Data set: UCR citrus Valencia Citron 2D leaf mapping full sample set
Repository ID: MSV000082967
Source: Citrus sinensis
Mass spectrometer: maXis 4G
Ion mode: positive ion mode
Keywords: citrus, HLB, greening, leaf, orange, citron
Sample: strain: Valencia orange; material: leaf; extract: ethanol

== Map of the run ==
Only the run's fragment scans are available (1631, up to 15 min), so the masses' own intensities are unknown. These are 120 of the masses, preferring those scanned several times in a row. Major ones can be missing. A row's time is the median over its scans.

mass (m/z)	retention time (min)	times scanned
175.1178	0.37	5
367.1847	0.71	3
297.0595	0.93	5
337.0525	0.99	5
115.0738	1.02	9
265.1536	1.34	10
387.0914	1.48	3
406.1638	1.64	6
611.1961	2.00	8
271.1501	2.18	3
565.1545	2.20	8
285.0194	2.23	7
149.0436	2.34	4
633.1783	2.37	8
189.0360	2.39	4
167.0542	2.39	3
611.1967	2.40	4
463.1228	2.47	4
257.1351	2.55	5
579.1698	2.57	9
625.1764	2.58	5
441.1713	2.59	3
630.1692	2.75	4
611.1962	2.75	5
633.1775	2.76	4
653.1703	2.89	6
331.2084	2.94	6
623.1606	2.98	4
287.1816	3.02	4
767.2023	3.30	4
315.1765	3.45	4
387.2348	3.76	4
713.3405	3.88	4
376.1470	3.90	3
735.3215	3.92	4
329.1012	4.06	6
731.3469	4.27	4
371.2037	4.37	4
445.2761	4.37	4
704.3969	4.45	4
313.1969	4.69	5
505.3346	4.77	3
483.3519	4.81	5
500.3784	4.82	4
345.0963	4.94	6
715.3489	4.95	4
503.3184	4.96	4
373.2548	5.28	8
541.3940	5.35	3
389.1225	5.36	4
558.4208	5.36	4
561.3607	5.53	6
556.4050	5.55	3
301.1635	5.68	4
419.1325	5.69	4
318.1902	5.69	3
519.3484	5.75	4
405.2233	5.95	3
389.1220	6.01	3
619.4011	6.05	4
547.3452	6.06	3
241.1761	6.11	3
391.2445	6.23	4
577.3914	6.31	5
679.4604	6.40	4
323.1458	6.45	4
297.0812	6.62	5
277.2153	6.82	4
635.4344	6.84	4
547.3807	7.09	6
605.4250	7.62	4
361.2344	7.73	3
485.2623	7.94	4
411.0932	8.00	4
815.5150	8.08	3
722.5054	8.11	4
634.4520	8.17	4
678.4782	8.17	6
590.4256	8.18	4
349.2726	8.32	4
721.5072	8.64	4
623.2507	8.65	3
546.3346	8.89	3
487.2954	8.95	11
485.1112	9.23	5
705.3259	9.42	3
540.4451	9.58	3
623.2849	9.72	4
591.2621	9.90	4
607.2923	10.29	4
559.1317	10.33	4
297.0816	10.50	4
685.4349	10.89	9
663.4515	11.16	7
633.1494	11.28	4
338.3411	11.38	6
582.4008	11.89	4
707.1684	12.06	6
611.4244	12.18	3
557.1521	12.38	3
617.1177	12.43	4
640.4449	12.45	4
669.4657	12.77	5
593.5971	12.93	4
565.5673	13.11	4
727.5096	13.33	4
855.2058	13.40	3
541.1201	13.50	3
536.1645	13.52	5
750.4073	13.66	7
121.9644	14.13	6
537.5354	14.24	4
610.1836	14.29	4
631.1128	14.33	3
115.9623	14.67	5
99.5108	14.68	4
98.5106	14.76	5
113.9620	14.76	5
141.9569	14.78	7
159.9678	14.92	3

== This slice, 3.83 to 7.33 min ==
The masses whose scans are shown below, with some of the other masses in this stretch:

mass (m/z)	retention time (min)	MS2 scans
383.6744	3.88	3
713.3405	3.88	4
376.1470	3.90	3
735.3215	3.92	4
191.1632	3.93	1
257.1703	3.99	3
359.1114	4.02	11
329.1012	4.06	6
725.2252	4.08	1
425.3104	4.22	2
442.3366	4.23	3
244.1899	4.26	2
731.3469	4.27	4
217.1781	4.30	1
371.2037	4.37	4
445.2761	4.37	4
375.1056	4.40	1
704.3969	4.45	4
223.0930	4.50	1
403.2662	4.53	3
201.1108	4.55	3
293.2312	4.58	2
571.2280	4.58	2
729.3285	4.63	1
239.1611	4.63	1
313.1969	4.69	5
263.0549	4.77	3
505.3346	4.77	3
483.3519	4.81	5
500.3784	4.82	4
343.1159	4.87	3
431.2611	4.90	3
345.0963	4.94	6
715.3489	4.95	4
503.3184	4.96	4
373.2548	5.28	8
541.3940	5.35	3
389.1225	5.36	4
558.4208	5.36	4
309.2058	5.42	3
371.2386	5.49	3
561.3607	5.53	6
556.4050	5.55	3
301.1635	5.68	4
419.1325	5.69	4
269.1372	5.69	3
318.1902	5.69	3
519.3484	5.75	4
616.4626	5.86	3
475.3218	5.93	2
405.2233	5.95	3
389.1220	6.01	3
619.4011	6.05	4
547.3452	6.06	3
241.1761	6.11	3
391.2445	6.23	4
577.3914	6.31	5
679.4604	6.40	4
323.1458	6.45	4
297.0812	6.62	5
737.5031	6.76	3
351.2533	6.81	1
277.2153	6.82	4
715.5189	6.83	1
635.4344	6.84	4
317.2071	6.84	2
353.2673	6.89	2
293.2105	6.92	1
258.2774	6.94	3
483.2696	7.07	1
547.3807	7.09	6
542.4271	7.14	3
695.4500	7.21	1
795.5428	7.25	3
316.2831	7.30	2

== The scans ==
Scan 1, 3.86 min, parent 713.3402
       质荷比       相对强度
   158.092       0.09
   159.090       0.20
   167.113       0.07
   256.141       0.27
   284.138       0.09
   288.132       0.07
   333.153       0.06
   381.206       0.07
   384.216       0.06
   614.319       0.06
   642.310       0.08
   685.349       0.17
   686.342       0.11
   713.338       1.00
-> Likely formula C37H44N8O7 ([M+H]+, ion C37H45N8O7+). Confidence 0.93. Likely class: Carboxylic acids and derivatives. This scan alone may not settle the call.
Fragment ions:
713.338 C37H45N8O7+ (precursor)
685.349 C36H45N8O6+ loss of CO
288.132 C15H18N3O3+
284.138 C16H18N3O2+
256.141 C10H18N5O3+
167.113 C4H15N4O3+
159.090 C10H11N2+
158.092 C6H12N3O2+
Candidates for C37H44N8O7 [M+H]+, with the chance of each:
CC1NC(=O)CNC(=O)CNC(=O)C(Cc2ccccc2)NC(=O)C(Cc2c[nH]c3ccccc23)NC(=O)C2CCCN2C(=O)C2CCCN2C1=O (in silico): 19%
not listed: 81%

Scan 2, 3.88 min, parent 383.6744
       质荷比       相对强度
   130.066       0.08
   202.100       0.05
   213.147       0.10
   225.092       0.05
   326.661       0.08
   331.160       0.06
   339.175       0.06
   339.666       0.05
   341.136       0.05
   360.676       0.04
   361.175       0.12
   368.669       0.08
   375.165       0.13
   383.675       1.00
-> Fragments with one fitting formula: 130.066 C9H8N+.

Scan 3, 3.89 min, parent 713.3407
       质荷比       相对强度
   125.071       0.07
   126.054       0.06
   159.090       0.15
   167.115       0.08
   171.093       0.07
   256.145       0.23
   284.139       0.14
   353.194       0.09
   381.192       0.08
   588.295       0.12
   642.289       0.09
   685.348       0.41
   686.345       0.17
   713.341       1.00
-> Ion formula probably C37H45N8O7+. Confidence 0.57.
Fragment ions:
713.341 C37H45N8O7+ (precursor)
685.348 C36H45N8O6+ loss of CO
642.289 C35H40N5O7+ loss of C2H5N3
284.139 C16H18N3O2+
171.093 C11H11N2+
126.054 C6H8NO2+
125.071 C6H9N2O+

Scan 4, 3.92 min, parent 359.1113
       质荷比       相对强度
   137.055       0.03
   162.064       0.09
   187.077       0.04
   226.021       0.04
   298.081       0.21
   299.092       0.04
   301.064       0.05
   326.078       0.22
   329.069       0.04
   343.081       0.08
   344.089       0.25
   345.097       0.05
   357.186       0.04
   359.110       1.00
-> Likely formula C19H18O7 ([M+H]+, ion C19H19O7+). Confidence 0.90.
Fragment ions:
359.110 C19H19O7+ (precursor)
345.097 C18H17O7+ loss of CH2
343.081 C18H15O7+ loss of CH4
299.092 C17H15O5+ loss of C2H4O2
Candidates for C19H18O7 [M+H]+, with the chance of each:
COc1cc(OC)c2c(=O)c(O)c(-c3ccc(OC)c(OC)c3)oc2c1: 23%
not listed: 77%

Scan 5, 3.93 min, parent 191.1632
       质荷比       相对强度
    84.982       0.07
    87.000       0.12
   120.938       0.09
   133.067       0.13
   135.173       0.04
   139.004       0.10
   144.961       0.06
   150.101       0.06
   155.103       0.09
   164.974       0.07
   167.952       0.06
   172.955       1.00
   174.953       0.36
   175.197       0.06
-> Composition C10H23O3+; not identified further. This scan alone may not settle the call. Some main peaks are unassigned, so the spectrum may be mixed.

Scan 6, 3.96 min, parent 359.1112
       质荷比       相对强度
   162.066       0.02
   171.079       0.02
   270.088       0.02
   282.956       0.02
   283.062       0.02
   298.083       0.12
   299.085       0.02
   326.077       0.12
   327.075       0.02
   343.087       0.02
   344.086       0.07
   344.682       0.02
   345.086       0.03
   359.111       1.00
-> Likely formula C19H18O7 ([M+H]+, ion C19H19O7+). Confidence 0.83. Likely class: Flavonoids.
Fragment ions:
359.111 C19H19O7+ (precursor)
171.079 C12H11O+
Candidates for C19H18O7 [M+H]+, with the chance of each:
COc1ccc(-c2oc3cc(OC)c(OC)c(O)c3c(=O)c2C)cc1O: 8%
8-Hydroxy-5,7,3',4'-tetramethoxy-4-phenylcoumarin, COc1ccc(-c2cc(=O)oc3c(O)c(OC)cc(OC)c23)cc1OC: 5%
3-hydroxy-5,6,7-trimethoxy-2-(3-methoxyphenyl)chromen-4-one, COc1cccc(-c2oc3cc(OC)c(OC)c(OC)c3c(=O)c2O)c1: 4%
not listed: 83%

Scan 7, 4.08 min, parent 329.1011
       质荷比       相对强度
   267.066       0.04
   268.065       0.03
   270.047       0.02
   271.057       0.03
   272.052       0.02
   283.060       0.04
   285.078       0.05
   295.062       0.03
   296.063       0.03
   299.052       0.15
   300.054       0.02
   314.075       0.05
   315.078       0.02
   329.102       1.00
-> Likely formula C18H16O6 ([M+H]+, ion C18H17O6+).

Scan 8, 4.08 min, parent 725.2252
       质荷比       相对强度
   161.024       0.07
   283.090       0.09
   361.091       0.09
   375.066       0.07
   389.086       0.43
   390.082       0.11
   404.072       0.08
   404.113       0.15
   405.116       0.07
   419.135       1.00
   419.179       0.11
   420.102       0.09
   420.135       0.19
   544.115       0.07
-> Ion formula probably C33H41O18+. Confidence 0.61.
Fragment ions:
389.086 C19H17O9+
361.091 C18H17O8+
Candidates for C33H40O18 [M+H]+, with the chance of each:
Natsudaidain 3-(4-O-3-hydroxy-3-methylglutaroylglucoside), COc1ccc(-c2oc3c(OC)c(OC)c(OC)c(OC)c3c(=O)c2OC2OC(CO)C(OC(=O)CC(C)(O)CC(=O)O)C(O)C2O)cc1OC: 14%
COc1ccc(-c2oc3c(OC)c(OC)c(OC)c(OC)c3c(=O)c2OC2OC(COC(=O)CC(C)(O)CC(=O)O)C(O)C(O)C2O)cc1OC: 4%
not listed: 82%

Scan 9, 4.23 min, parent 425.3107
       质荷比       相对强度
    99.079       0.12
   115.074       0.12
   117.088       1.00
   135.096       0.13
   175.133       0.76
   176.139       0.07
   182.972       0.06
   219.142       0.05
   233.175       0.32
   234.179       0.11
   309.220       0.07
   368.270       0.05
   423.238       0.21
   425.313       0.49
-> Composition C21H45O8+; not identified further. This scan alone may not settle the call.

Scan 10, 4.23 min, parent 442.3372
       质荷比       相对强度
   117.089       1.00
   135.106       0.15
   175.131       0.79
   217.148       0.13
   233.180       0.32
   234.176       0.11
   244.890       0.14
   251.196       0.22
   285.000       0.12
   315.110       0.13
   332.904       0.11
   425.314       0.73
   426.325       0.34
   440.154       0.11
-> Ion formula probably C21H48NO8+.

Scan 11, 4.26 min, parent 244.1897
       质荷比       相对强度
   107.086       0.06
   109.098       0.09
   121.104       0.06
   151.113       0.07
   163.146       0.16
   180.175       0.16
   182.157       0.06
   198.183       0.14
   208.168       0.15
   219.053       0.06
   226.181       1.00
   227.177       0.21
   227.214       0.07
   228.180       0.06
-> Likely N-Undecanoylglycine, CCCCCCCCCCC(=O)NCC(=O)O or a close isomer (C13H25NO3, [M+H]+). Confidence 0.82.
Fragment ions:
226.181 C13H24NO2+ loss of H2O
208.168 C13H22NO+ loss of 2 H2O
198.183 C12H24NO+ loss of CH2O2
180.175 C12H22N+ loss of CH2O2 + H2O
151.113 C10H15O+
107.086 C8H11+

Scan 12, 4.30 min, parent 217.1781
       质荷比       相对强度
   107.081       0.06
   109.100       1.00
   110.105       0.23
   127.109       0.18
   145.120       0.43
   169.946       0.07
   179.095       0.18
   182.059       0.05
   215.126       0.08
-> Composition C12H25O3+; not identified further. This scan alone may not settle the call.

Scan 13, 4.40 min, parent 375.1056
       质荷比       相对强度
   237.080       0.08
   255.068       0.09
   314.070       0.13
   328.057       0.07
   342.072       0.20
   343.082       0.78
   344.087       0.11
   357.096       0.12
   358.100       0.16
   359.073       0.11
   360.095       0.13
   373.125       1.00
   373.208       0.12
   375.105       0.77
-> Composition C19H19O8+; not identified further. This scan alone may not settle the call.

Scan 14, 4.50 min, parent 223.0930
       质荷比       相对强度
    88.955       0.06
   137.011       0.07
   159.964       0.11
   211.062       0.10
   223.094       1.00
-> Composition C10H16NaO4+; not identified further. Another ion of the same compound would help confirm this.

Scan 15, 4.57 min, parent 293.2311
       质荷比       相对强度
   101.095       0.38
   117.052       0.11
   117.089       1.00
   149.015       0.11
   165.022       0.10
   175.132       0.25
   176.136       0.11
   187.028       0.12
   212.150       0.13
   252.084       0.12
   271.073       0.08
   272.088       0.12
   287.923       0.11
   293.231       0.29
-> Composition C15H33O5+; not identified further. This scan alone may not settle the call. Some main peaks are unassigned, so the spectrum may be mixed.

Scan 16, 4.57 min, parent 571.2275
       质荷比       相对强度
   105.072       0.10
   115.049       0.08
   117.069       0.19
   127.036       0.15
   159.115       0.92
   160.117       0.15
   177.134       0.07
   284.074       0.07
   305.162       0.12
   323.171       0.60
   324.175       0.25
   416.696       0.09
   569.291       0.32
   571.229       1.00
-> Fragments with one fitting formula: 117.069 C9H9+, 115.049 C4H7N2O2+.

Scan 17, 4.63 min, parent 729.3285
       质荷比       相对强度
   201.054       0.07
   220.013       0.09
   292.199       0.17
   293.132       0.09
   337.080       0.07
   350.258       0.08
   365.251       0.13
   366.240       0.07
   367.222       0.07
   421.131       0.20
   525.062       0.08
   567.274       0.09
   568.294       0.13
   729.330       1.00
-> Ion formula probably C33H54NaO16+. Another ion of the same compound would help confirm this. Confidence 0.77.
Fragment ions:
729.330 C33H54NaO16+ (precursor)
567.274 C27H44NaO11+
367.222 C22H32NaO3+
365.251 C18H37O7+
201.054 C12H9O3+

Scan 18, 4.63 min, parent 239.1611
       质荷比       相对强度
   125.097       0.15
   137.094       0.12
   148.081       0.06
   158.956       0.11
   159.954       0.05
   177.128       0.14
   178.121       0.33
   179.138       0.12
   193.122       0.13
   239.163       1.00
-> Mass differences fit C2H4O2 to 179.138.

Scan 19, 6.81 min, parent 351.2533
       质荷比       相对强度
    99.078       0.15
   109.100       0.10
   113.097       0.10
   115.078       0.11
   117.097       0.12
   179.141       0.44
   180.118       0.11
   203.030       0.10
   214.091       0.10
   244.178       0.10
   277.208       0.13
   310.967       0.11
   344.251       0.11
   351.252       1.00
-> Ion formula probably C21H35O4+.

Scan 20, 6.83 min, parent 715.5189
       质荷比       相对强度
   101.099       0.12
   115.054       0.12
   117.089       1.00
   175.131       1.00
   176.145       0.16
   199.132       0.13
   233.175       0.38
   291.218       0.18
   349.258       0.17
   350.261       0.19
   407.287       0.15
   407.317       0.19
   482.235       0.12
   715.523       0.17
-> Ion formula probably C36H75O13+. Confidence 0.82. Likely class: Organooxygen compounds.
Fragment ions:
715.523 C36H75O13+ (precursor)
349.258 C18H37O6+
291.218 C15H31O5+
233.175 C12H25O4+
199.132 C11H19O3+
175.131 C9H19O3+
115.054 C9H7+

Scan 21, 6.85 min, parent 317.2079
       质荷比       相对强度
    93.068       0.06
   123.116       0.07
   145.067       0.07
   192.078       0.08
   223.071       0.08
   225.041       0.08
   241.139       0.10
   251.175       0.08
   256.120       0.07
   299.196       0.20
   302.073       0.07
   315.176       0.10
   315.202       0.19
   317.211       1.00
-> Mass differences fit H2O to 299.196. Fragments with one fitting formula: 123.116 C9H15+.

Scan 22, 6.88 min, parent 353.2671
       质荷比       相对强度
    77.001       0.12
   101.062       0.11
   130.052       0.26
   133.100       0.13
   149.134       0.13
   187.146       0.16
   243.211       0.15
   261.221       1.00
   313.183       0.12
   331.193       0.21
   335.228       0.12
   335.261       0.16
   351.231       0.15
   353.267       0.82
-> Ion formula probably C21H37O4+. Confidence 0.86.
Fragment ions:
353.267 C21H37O4+ (precursor)
261.221 C18H29O+ loss of C3H8O3
243.211 C18H27+
187.146 C14H19+
133.100 C10H13+

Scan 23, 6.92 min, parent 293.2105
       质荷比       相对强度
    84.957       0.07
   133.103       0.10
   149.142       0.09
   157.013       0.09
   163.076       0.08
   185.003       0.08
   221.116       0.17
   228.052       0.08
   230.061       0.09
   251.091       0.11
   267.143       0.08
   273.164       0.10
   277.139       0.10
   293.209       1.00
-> Ion formula probably C18H29O3+. Another ion of the same compound would help confirm this.

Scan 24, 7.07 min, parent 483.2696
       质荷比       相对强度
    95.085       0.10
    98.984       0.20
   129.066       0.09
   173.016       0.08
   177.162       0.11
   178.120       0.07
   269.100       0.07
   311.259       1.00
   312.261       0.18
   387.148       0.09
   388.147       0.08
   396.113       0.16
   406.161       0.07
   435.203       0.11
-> Likely formula C22H43O9P ([M+H]+, ion C22H44O9P+). This scan alone may not settle the call. Confidence 0.86.
Fragment ions:
311.259 C19H35O3+
98.984 H4O4P+
95.085 C7H11+

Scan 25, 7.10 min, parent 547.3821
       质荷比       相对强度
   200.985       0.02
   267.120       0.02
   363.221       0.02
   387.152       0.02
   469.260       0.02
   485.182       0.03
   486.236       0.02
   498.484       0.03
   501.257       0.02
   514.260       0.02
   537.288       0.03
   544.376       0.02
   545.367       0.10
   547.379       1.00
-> Ion formula probably C27H56NaO9+. Another ion of the same compound would help confirm this.

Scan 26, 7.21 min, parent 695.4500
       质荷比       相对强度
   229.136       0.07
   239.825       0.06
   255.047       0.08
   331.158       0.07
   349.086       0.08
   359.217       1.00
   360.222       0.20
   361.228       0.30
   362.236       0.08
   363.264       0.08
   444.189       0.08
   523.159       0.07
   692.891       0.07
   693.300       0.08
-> Ion formula probably C40H64NaO8+. This scan alone may not settle the call. Confidence 0.77.
Fragment ions:
363.264 C24H36NaO+
359.217 C20H32NaO4+

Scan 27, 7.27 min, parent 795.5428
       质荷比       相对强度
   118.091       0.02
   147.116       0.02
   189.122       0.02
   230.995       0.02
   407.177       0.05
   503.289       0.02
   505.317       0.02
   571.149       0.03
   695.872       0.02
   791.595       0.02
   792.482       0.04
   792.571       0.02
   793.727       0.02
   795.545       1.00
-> Ion formula probably C39H80NaO14+. Another ion of the same compound would help confirm this.

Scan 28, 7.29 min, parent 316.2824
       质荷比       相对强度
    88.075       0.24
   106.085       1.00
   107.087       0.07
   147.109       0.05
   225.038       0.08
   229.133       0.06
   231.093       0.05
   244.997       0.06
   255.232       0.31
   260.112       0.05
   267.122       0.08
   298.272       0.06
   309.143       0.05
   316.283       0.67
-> Likely formula C18H37NO3 ([M+H]+, ion C18H38NO3+).

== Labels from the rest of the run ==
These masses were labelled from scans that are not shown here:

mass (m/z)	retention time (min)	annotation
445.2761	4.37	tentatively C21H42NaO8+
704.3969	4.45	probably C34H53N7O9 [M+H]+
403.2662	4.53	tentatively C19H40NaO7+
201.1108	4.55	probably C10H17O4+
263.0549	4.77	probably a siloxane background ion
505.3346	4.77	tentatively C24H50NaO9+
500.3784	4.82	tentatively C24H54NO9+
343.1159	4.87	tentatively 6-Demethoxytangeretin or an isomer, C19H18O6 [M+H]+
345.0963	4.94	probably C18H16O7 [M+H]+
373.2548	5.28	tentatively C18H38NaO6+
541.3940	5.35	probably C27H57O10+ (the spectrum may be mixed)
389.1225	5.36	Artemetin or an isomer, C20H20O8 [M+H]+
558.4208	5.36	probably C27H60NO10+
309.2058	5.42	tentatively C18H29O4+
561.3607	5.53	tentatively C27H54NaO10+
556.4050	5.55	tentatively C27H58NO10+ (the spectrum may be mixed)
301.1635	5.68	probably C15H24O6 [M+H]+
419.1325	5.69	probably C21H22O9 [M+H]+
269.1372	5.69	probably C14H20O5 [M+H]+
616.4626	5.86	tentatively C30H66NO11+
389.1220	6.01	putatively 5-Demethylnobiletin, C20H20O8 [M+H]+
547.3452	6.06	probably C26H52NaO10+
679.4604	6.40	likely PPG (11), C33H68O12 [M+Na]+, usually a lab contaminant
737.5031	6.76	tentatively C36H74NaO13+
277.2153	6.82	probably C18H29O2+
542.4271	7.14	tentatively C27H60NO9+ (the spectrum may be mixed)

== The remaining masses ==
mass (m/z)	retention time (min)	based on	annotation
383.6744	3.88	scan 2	unknown
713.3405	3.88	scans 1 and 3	probably C37H44N8O7 [M+H]+
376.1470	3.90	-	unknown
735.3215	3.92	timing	probably [M+Na]+ of the molecule that gives 713.3405 (C37H44N8O7)
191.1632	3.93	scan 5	probably C10H23O3+ (the spectrum may be mixed)
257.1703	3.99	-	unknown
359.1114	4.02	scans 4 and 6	probably C19H18O7 [M+H]+
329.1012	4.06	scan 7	probably C18H16O6 [M+H]+
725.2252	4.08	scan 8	tentatively C33H41O18+
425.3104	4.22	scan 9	probably C21H45O8+
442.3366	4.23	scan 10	tentatively C21H48NO8+
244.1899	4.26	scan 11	likely N-Undecanoylglycine or an isomer, C13H25NO3 [M+H]+
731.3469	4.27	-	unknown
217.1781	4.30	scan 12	probably C12H25O3+
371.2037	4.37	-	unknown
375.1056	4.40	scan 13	probably C19H19O8+
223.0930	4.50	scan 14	probably C10H16NaO4+
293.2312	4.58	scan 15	probably C15H33O5+ (the spectrum may be mixed)
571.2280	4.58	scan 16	unknown
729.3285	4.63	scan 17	tentatively C33H54NaO16+
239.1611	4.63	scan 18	unknown
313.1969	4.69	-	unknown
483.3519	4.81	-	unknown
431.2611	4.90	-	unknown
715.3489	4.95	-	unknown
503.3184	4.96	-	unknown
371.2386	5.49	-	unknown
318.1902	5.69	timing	probably [M+NH4]+ of the molecule that gives 301.1635 (C15H24O6)
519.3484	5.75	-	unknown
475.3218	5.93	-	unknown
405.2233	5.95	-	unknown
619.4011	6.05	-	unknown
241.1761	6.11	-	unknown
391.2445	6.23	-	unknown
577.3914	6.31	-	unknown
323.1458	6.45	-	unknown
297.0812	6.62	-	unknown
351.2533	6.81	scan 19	tentatively C21H35O4+
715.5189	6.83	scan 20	tentatively C36H75O13+
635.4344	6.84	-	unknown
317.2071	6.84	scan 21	unknown
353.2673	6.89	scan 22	tentatively C21H37O4+
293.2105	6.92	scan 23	tentatively C18H29O3+
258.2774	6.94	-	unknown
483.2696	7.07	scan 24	probably C22H43O9P [M+H]+
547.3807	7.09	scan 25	tentatively C27H56NaO9+
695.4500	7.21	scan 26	tentatively C40H64NaO8+
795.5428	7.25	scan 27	tentatively C39H80NaO14+
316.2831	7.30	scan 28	probably C18H37NO3 [M+H]+

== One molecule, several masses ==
- At 3.88 min, 2 masses probably come from one molecule, C37H44N8O7: 713.3405 [M+H]+ and 735.3215 [M+Na]+.
- At 5.68 min, 2 masses probably come from one molecule, C15H24O6: 301.1635 [M+H]+ and 318.1902 [M+NH4]+.